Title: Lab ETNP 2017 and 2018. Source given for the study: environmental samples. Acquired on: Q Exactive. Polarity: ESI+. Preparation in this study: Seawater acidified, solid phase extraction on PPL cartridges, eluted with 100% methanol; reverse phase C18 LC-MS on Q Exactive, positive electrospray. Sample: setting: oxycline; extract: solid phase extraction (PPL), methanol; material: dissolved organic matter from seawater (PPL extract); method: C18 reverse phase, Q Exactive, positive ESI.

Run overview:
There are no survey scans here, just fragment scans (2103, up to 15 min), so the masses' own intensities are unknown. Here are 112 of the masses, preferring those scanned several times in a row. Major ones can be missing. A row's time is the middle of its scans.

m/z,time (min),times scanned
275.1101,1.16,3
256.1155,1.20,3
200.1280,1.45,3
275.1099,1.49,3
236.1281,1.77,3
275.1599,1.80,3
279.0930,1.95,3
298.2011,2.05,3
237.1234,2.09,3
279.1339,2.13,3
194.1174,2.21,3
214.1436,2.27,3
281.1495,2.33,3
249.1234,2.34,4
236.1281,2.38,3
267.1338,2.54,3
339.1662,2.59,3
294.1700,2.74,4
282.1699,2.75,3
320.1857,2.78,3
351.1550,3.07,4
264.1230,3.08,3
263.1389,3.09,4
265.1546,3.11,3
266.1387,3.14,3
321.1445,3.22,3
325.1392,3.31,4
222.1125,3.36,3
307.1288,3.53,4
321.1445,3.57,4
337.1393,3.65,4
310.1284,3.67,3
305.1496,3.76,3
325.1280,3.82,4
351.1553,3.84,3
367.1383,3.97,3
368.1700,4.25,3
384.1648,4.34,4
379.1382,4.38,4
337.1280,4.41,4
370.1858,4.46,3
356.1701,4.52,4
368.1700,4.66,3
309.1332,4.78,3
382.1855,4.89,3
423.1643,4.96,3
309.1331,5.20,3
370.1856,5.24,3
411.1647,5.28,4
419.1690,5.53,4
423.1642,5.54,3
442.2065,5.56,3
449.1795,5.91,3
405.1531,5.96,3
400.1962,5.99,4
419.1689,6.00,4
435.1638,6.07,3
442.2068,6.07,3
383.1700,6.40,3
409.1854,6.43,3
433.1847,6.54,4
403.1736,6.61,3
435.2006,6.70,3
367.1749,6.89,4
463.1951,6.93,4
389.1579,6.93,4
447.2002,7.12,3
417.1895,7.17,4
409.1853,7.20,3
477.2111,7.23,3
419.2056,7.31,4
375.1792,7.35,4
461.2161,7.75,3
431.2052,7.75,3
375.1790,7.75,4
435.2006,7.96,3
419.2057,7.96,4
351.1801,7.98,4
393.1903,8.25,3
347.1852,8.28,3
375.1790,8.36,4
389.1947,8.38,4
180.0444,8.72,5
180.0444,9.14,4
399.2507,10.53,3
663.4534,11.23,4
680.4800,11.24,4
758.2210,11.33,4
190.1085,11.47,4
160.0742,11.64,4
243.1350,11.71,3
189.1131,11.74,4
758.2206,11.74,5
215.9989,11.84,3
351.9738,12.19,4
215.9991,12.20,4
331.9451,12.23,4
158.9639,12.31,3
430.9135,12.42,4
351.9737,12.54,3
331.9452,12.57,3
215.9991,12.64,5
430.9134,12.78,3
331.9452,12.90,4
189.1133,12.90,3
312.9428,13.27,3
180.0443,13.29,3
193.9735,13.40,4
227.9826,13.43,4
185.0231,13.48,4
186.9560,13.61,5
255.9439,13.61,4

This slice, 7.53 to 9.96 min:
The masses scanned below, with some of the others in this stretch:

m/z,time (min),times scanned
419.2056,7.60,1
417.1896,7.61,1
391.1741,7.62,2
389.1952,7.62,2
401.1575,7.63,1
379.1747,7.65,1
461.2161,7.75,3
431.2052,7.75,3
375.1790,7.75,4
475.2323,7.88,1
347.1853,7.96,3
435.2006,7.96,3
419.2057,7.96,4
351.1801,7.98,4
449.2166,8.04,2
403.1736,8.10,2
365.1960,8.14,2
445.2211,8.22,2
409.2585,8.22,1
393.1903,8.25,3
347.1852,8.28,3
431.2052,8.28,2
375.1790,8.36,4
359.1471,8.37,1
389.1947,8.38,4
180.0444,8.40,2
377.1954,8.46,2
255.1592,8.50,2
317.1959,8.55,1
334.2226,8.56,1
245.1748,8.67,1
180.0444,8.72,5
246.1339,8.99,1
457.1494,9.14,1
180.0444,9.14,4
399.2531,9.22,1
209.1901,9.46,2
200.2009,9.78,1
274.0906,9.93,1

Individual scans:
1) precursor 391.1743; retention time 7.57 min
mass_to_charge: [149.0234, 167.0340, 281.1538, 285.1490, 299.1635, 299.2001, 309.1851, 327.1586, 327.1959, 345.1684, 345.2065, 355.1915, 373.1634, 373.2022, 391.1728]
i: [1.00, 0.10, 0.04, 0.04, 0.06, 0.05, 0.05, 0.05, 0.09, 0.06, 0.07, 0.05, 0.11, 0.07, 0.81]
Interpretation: Ion C21H27O7+, likely [M+H]+ of C21H26O7; structure open. Estimated probability 0.81.
Peak assignments:
149.0234: C8H5O3+
167.0340: C8H7O4+
281.1538: C19H21O2+
285.1490: C18H21O3+
299.1635: C19H23O3+ (loss of C2H4O4)
327.1586: C20H23O4+ (loss of CH2O2 + H2O)
345.1684: C20H25O5+ (loss of CH2O2)
373.1634: C21H25O6+ (loss of H2O)
391.1728: C21H27O7+ (precursor)

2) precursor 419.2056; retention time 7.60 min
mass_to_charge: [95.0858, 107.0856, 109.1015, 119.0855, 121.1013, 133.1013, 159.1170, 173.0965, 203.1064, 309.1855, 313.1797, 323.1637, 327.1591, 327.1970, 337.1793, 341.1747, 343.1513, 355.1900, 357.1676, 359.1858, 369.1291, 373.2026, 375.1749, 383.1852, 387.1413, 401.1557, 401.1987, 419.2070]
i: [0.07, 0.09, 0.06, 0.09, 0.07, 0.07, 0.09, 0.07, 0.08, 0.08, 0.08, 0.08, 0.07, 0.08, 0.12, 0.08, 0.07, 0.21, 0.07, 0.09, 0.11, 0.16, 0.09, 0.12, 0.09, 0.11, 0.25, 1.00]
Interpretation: Ion formula probably C23H31O7+. Estimated probability 0.85.
Peak assignments:
95.0858: C7H11+
107.0856: C8H11+
109.1015: C8H13+
119.0855: C9H11+
121.1013: C9H13+
133.1013: C10H13+
159.1170: C12H15+
173.0965: C12H13O+
203.1064: C13H15O2+
309.1855: C21H25O2+
313.1797: C20H25O3+
323.1637: C21H23O3+
327.1591: C20H23O4+ (loss of C3H8O3)
337.1793: C22H25O3+
341.1747: C21H25O4+ (loss of C2H6O3)
355.1900: C22H27O4+ (loss of CH2O2 + H2O)
359.1858: C21H27O5+ (loss of C2H4O2)
383.1852: C23H27O5+ (loss of 2 H2O)
419.2070: C23H31O7+ (precursor)

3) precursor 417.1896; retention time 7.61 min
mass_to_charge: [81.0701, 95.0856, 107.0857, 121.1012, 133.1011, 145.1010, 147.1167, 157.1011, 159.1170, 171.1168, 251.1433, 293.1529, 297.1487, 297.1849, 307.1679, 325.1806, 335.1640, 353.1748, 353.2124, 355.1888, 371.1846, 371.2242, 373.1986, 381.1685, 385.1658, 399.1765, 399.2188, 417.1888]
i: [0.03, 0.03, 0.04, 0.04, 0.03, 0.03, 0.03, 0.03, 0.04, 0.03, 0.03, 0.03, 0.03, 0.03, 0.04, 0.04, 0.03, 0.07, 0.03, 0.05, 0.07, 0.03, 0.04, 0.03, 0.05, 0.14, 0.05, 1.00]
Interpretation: Ion formula probably C23H29O7+. Estimated probability 0.58.
Peak assignments:
81.0701: C6H9+
95.0856: C7H11+
107.0857: C8H11+
121.1012: C9H13+
133.1011: C10H13+
145.1010: C11H13+
147.1167: C11H15+
157.1011: C12H13+
159.1170: C12H15+
171.1168: C13H15+
251.1433: C18H19O+
293.1529: C20H21O2+
297.1487: C19H21O3+
297.1849: C20H25O2+
307.1679: C21H23O2+
325.1806: C21H25O3+ (loss of C2H4O4)
335.1640: C22H23O3+
353.1748: C22H25O4+ (loss of CH2O2 + H2O)
371.1846: C22H27O5+ (loss of CH2O2)
381.1685: C23H25O5+ (loss of 2 H2O)
385.1658: C22H25O6+ (loss of CH4O)
417.1888: C23H29O7+ (precursor)

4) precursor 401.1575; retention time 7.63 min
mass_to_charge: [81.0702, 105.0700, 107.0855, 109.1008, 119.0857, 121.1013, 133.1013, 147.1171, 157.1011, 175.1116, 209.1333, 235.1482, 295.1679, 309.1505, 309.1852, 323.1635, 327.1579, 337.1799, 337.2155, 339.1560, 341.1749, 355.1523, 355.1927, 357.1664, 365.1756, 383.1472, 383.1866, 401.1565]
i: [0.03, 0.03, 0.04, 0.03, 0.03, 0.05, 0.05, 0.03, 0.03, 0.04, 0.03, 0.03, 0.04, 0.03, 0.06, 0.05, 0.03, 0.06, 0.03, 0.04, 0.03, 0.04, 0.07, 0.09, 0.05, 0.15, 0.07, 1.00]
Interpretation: Ion C20H26NaO7+, likely [M+Na]+ of C20H26O7; structure open. Estimated probability 0.99.
Peak assignments:
81.0702: C6H9+
105.0700: C8H9+
107.0855: C8H11+
109.1008: C8H13+
119.0857: C9H11+
121.1013: C9H13+
133.1013: C10H13+
147.1171: C11H15+
157.1011: C12H13+
175.1116: C12H15O+
209.1333: C16H17+
235.1482: C18H19+
295.1679: C18H24NaO2+
339.1560: C19H24NaO4+ (loss of CH2O3)
355.1523: C19H24NaO5+ (loss of CH2O2)
357.1664: C19H26NaO5+ (loss of CO2)
383.1472: C20H24NaO6+ (loss of H2O)
401.1565: C20H26NaO7+ (precursor)

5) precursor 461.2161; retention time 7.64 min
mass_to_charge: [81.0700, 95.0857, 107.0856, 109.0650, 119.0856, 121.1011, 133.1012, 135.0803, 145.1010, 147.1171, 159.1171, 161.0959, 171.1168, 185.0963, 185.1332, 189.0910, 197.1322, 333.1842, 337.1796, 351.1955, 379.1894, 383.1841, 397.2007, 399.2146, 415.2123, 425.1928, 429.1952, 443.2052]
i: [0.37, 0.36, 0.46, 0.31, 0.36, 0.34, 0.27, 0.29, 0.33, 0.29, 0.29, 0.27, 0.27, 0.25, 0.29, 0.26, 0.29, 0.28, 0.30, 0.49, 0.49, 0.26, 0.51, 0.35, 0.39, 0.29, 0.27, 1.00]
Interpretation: Losses from the precursor: H2O to 443.2052, CH2O2 + H2O to 397.2007. Ranked ion formulas (unconfirmed): C25H33O8+, score 0.85. If right, neutral C25H32O8, [M+H]+. If C25H33O8+: assigned ions: 443.2052 C25H31O7+, 415.2123 C24H31O6+, 397.2007 C24H29O5+, 383.1841 C23H27O5+, 379.1894 C24H27O4+, 351.1955 C23H27O3+, 337.1796 C22H25O3+, 333.1842 C23H25O2+, 197.1322 C15H17+, 189.0910 C12H13O2+, 185.1332 C14H17+, 185.0963 C13H13O+, 171.1168 C13H15+, 161.0959 C11H13O+, 159.1171 C12H15+, 147.1171 C11H15+, 145.1010 C11H13+, 135.0803 C9H11O+, 133.1012 C10H13+, 121.1011 C9H13+, 119.0856 C9H11+, 109.0650 C7H9O+, 107.0856 C8H11+, 95.0857 C7H11+, 81.0700 C6H9+. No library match.

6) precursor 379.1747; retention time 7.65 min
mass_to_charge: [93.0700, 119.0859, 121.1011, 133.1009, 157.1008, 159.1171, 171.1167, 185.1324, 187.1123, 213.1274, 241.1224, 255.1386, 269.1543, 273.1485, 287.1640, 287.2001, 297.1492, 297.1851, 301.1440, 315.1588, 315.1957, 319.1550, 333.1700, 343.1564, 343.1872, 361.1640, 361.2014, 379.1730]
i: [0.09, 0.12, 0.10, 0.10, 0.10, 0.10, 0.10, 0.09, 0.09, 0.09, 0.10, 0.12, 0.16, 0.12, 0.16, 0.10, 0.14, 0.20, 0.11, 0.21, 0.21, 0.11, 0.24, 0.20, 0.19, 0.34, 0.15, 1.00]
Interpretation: Ion formula C20H27O7+; adduct and structure open. This scan alone may not settle the call. Estimated probability 0.98.
Ranked candidates for C20H26O7 [M+H]+:
Chaparrinone, CC1=CC(=O)C(O)C2(C)C1CC1OC(=O)CC3C(C)C(O)C4(O)OCC13C42 0.07
COC1=C(CO)C2CC(=O)OC3CC4CCC(O)C(=O)C4(C)C(C1=O)C32C 0.03
not listed 0.90
Peak assignments:
93.0700: C7H9+
119.0859: C9H11+
121.1011: C9H13+
133.1009: C10H13+
157.1008: C12H13+
159.1171: C12H15+
171.1167: C13H15+
185.1324: C14H17+
187.1123: C13H15O+
213.1274: C15H17O+
241.1224: C16H17O2+
255.1386: C17H19O2+
269.1543: C18H21O2+
273.1485: C17H21O3+
287.1640: C18H23O3+ (loss of C2H4O4)
297.1492: C19H21O3+
301.1440: C18H21O4+ (loss of C2H6O3)
315.1588: C19H23O4+ (loss of CH2O2 + H2O)
319.1550: C18H23O5+ (loss of C2H4O2)
333.1700: C19H25O5+ (loss of CH2O2)
361.1640: C20H25O6+ (loss of H2O)
379.1730: C20H27O7+ (precursor)

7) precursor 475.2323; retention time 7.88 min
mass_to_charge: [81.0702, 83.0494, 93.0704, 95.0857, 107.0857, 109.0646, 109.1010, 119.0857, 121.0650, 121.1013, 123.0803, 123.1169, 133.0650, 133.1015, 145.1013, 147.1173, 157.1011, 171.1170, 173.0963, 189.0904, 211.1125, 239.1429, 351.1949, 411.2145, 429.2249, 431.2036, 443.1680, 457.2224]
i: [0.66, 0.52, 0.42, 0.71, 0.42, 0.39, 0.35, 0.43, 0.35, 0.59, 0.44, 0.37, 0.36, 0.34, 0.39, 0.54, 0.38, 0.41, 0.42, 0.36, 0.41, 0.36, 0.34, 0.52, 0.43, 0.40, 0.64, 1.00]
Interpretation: Ion formula C26H35O8+; adduct and structure open. Estimated probability 0.98.
Ranked candidates for C26H34O8 [M+H]+:
Terretonin D, C=C1CC2C3(C)CCC(=O)C(C)(C)C3C(=O)C(O)C2(C)C2C(=O)OC(C)(C(=O)OC)C(=O)C12C 0.18
Terreustoxin E, C=C1CC2C3(C)CCC(=O)C(C)(C)C3C(=O)C(O)C2(C)C2(C(=O)OC)C(=O)C(C)OC(=O)C12C 0.10
not listed 0.72
Peak assignments:
81.0702: C6H9+
83.0494: C5H7O+
93.0704: C7H9+
95.0857: C7H11+
107.0857: C8H11+
109.0646: C7H9O+
109.1010: C8H13+
119.0857: C9H11+
121.0650: C8H9O+
121.1013: C9H13+
123.0803: C8H11O+
123.1169: C9H15+
133.0650: C9H9O+
133.1015: C10H13+
145.1013: C11H13+
147.1173: C11H15+
157.1011: C12H13+
171.1170: C13H15+
173.0963: C12H13O+
189.0904: C12H13O2+
211.1125: C15H15O+
239.1429: C17H19O+
351.1949: C23H27O3+
457.2224: C26H33O7+ (loss of H2O)

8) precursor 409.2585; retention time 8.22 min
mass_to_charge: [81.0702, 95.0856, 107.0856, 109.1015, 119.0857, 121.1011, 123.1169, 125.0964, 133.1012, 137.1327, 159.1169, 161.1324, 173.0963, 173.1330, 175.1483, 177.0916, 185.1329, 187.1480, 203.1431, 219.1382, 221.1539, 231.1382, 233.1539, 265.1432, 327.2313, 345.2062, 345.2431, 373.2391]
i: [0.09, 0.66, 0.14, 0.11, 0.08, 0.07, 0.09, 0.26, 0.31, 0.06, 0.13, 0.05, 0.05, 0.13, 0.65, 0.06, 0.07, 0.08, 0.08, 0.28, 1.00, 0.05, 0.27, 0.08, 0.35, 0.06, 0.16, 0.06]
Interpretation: Ion C23H37O6+, likely [M+H]+ of C23H36O6; structure open. Estimated probability 0.96.
Peak assignments:
81.0702: C6H9+
95.0856: C7H11+
107.0856: C8H11+
109.1015: C8H13+
119.0857: C9H11+
121.1011: C9H13+
123.1169: C9H15+
125.0964: C8H13O+
133.1012: C10H13+
137.1327: C10H17+
159.1169: C12H15+
161.1324: C12H17+
173.0963: C12H13O+
173.1330: C13H17+
175.1483: C13H19+
177.0916: C11H13O2+
185.1329: C14H17+
187.1480: C14H19+
203.1431: C14H19O+
219.1382: C14H19O2+
221.1539: C14H21O2+
231.1382: C15H19O2+
233.1539: C15H21O2+
265.1432: C15H21O4+
327.2313: C22H31O2+
345.2062: C21H29O4+
345.2431: C22H33O3+ (loss of CH2O2 + H2O)

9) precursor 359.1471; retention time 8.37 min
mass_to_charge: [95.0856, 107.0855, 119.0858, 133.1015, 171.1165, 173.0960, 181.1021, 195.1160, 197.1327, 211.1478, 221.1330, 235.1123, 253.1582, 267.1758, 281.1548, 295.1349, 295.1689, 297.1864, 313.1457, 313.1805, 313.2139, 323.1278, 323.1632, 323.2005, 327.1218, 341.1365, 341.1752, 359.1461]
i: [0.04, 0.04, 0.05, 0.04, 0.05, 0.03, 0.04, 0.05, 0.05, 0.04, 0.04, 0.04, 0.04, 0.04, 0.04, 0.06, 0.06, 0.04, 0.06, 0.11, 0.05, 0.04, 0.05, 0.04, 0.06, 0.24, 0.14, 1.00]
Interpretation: Losses from the precursor: H2O to 341.1365, CH4O to 327.1218. Small ions: 171.1165 C13H15+, 133.1015 C10H13+, 119.0858 C9H11+, 107.0855 C8H11+, 95.0856 C7H11+. No confident formula. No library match.

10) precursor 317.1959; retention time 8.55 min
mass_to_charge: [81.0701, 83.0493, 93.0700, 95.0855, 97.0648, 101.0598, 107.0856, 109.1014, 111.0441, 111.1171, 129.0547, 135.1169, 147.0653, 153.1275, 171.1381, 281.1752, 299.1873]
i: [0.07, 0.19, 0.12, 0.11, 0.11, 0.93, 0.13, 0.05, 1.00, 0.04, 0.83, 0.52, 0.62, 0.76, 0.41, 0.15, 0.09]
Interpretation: Ion formula C16H29O6+; adduct and structure open. Estimated probability 1.00.
Peak assignments:
81.0701: C6H9+
83.0493: C5H7O+
93.0700: C7H9+
95.0855: C7H11+
97.0648: C6H9O+
101.0598: C5H9O2+
107.0856: C8H11+
109.1014: C8H13+
111.0441: C6H7O2+
111.1171: C8H15+
129.0547: C6H9O3+
135.1169: C10H15+
147.0653: C6H11O4+
153.1275: C10H17O+
171.1381: C10H19O2+
281.1752: C16H25O4+ (loss of 2 H2O)

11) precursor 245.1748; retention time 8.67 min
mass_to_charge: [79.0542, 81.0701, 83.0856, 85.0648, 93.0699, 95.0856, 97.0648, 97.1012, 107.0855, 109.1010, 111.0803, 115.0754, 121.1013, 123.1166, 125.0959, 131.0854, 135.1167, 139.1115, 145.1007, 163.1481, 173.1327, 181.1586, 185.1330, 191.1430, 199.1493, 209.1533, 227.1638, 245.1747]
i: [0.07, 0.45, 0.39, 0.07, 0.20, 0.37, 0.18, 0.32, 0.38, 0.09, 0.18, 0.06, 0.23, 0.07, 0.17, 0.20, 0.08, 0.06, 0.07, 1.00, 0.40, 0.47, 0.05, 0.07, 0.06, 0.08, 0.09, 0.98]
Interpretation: Formula C13H24O4, ion [M+H]+. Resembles Brassylic acid (O=C(O)CCCCCCCCCCCC(=O)O) but not peak for peak; possibly an isomer. Chain isomers are possible. (Fatty Acyls).
Peak assignments:
79.0542: C6H7+
81.0701: C6H9+
83.0856: C6H11+
85.0648: C5H9O+
93.0699: C7H9+
95.0856: C7H11+
97.0648: C6H9O+
97.1012: C7H13+
107.0855: C8H11+
109.1010: C8H13+
111.0803: C7H11O+
115.0754: C6H11O2+
121.1013: C9H13+
123.1166: C9H15+
125.0959: C8H13O+
131.0854: C10H11+
135.1167: C10H15+
139.1115: C9H15O+
163.1481: C12H19+
173.1327: C13H17+
181.1586: C12H21O+ (loss of CH2O2 + H2O)
191.1430: C13H19O+ (loss of 3 H2O)
209.1533: C13H21O2+ (loss of 2 H2O)
227.1638: C13H23O3+ (loss of H2O)
245.1747: C13H25O4+ (precursor)

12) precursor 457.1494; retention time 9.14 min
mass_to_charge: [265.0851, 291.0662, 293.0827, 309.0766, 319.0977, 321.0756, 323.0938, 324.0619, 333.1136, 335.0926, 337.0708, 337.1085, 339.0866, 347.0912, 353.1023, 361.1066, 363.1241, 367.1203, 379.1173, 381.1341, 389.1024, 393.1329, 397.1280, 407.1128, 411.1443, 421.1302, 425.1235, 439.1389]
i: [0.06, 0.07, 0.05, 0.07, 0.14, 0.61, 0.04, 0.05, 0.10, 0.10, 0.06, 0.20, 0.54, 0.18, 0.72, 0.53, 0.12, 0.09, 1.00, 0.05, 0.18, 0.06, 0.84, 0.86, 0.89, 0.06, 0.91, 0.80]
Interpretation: Ion C24H25O9+, likely [M+H]+ of C24H24O9; structure open. Estimated probability 0.83.
Peak assignments:
265.0851: C17H13O3+
291.0662: C18H11O4+
309.0766: C18H13O5+
319.0977: C20H15O4+
321.0756: C19H13O5+
335.0926: C20H15O5+
337.0708: C19H13O6+
337.1085: C20H17O5+
339.0866: C19H15O6+
347.0912: C21H15O5+
353.1023: C20H17O6+
361.1066: C22H17O5+
363.1241: C22H19O5+ (loss of C2H6O4)
379.1173: C22H19O6+ (loss of C2H6O3)
381.1341: C22H21O6+ (loss of C2H4O3)
389.1024: C23H17O6+
393.1329: C23H21O6+ (loss of CH2O2 + H2O)
397.1280: C22H21O7+ (loss of C2H4O2)
407.1128: C23H19O7+
411.1443: C23H23O7+ (loss of CH2O2)
425.1235: C23H21O8+ (loss of CH4O)
439.1389: C24H23O8+ (loss of H2O)

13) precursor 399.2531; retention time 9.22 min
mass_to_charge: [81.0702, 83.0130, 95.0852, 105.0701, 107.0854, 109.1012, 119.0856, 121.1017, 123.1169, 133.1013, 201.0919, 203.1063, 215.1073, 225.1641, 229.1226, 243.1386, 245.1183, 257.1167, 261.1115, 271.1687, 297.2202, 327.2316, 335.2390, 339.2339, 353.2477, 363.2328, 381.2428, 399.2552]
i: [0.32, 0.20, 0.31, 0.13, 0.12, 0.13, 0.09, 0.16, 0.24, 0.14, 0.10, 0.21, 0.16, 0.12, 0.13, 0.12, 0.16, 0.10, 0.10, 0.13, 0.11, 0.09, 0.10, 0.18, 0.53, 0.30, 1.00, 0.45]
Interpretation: Ion formula C25H35O4+; adduct and structure open. Estimated probability 0.99.
Peak assignments:
81.0702: C6H9+
83.0130: C4H3O2+
95.0852: C7H11+
105.0701: C8H9+
107.0854: C8H11+
109.1012: C8H13+
119.0856: C9H11+
121.1017: C9H13+
123.1169: C9H15+
133.1013: C10H13+
201.0919: C13H13O2+
203.1063: C13H15O2+
215.1073: C14H15O2+
225.1641: C17H21+
229.1226: C15H17O2+
243.1386: C16H19O2+
257.1167: C16H17O3+
261.1115: C15H17O4+
271.1687: C18H23O2+
297.2202: C21H29O+
327.2316: C22H31O2+ (loss of C3H4O2)
353.2477: C24H33O2+ (loss of CH2O2)
363.2328: C25H31O2+ (loss of 2 H2O)
381.2428: C25H33O3+ (loss of H2O)
399.2552: C25H35O4+ (precursor)

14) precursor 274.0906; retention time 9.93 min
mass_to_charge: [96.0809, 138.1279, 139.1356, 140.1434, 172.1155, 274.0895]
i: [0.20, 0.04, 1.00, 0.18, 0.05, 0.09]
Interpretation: Small ions: 96.0809 C6H10N+. No confident formula. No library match.

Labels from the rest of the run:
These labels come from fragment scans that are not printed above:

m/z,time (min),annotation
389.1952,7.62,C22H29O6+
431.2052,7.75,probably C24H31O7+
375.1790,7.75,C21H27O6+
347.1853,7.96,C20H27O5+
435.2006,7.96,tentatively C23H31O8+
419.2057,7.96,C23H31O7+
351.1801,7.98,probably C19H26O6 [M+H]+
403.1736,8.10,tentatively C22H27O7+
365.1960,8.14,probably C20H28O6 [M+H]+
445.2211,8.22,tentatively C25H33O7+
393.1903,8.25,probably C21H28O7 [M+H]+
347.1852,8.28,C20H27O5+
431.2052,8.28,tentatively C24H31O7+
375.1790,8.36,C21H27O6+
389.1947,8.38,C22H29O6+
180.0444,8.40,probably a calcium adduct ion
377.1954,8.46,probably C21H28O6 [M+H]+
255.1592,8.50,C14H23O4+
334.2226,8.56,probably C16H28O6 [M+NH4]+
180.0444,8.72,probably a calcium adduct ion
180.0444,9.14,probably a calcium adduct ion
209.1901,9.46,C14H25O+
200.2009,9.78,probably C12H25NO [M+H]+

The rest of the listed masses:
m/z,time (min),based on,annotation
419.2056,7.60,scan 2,tentatively C23H31O7+
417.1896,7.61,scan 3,tentatively C23H29O7+
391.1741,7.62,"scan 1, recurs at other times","probably C21H26O7 [M+H]+ (perhaps background, or a peak's tail)"
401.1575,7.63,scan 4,probably C20H26O7 [M+Na]+
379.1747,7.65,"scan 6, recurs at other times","probably C20H27O7+ (perhaps background, or a peak's tail)"
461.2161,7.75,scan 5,unknown
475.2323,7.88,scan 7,C26H35O8+
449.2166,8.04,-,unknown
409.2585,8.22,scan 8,probably C23H36O6 [M+H]+
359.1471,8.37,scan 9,unknown
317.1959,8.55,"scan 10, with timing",probably [M+H]+ of the molecule that gives 334.2226 (C16H28O6)
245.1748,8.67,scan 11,"tentatively Brassylic acid or an isomer, C13H24O4 [M+H]+, usually a lab contaminant"
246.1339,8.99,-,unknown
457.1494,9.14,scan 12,probably C24H24O9 [M+H]+
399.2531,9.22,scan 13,C25H35O4+
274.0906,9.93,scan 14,unknown

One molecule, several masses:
- At 8.56 min, 2 masses probably come from one molecule, C16H28O6: 334.2226 [M+NH4]+ and 317.1959 [M+H]+.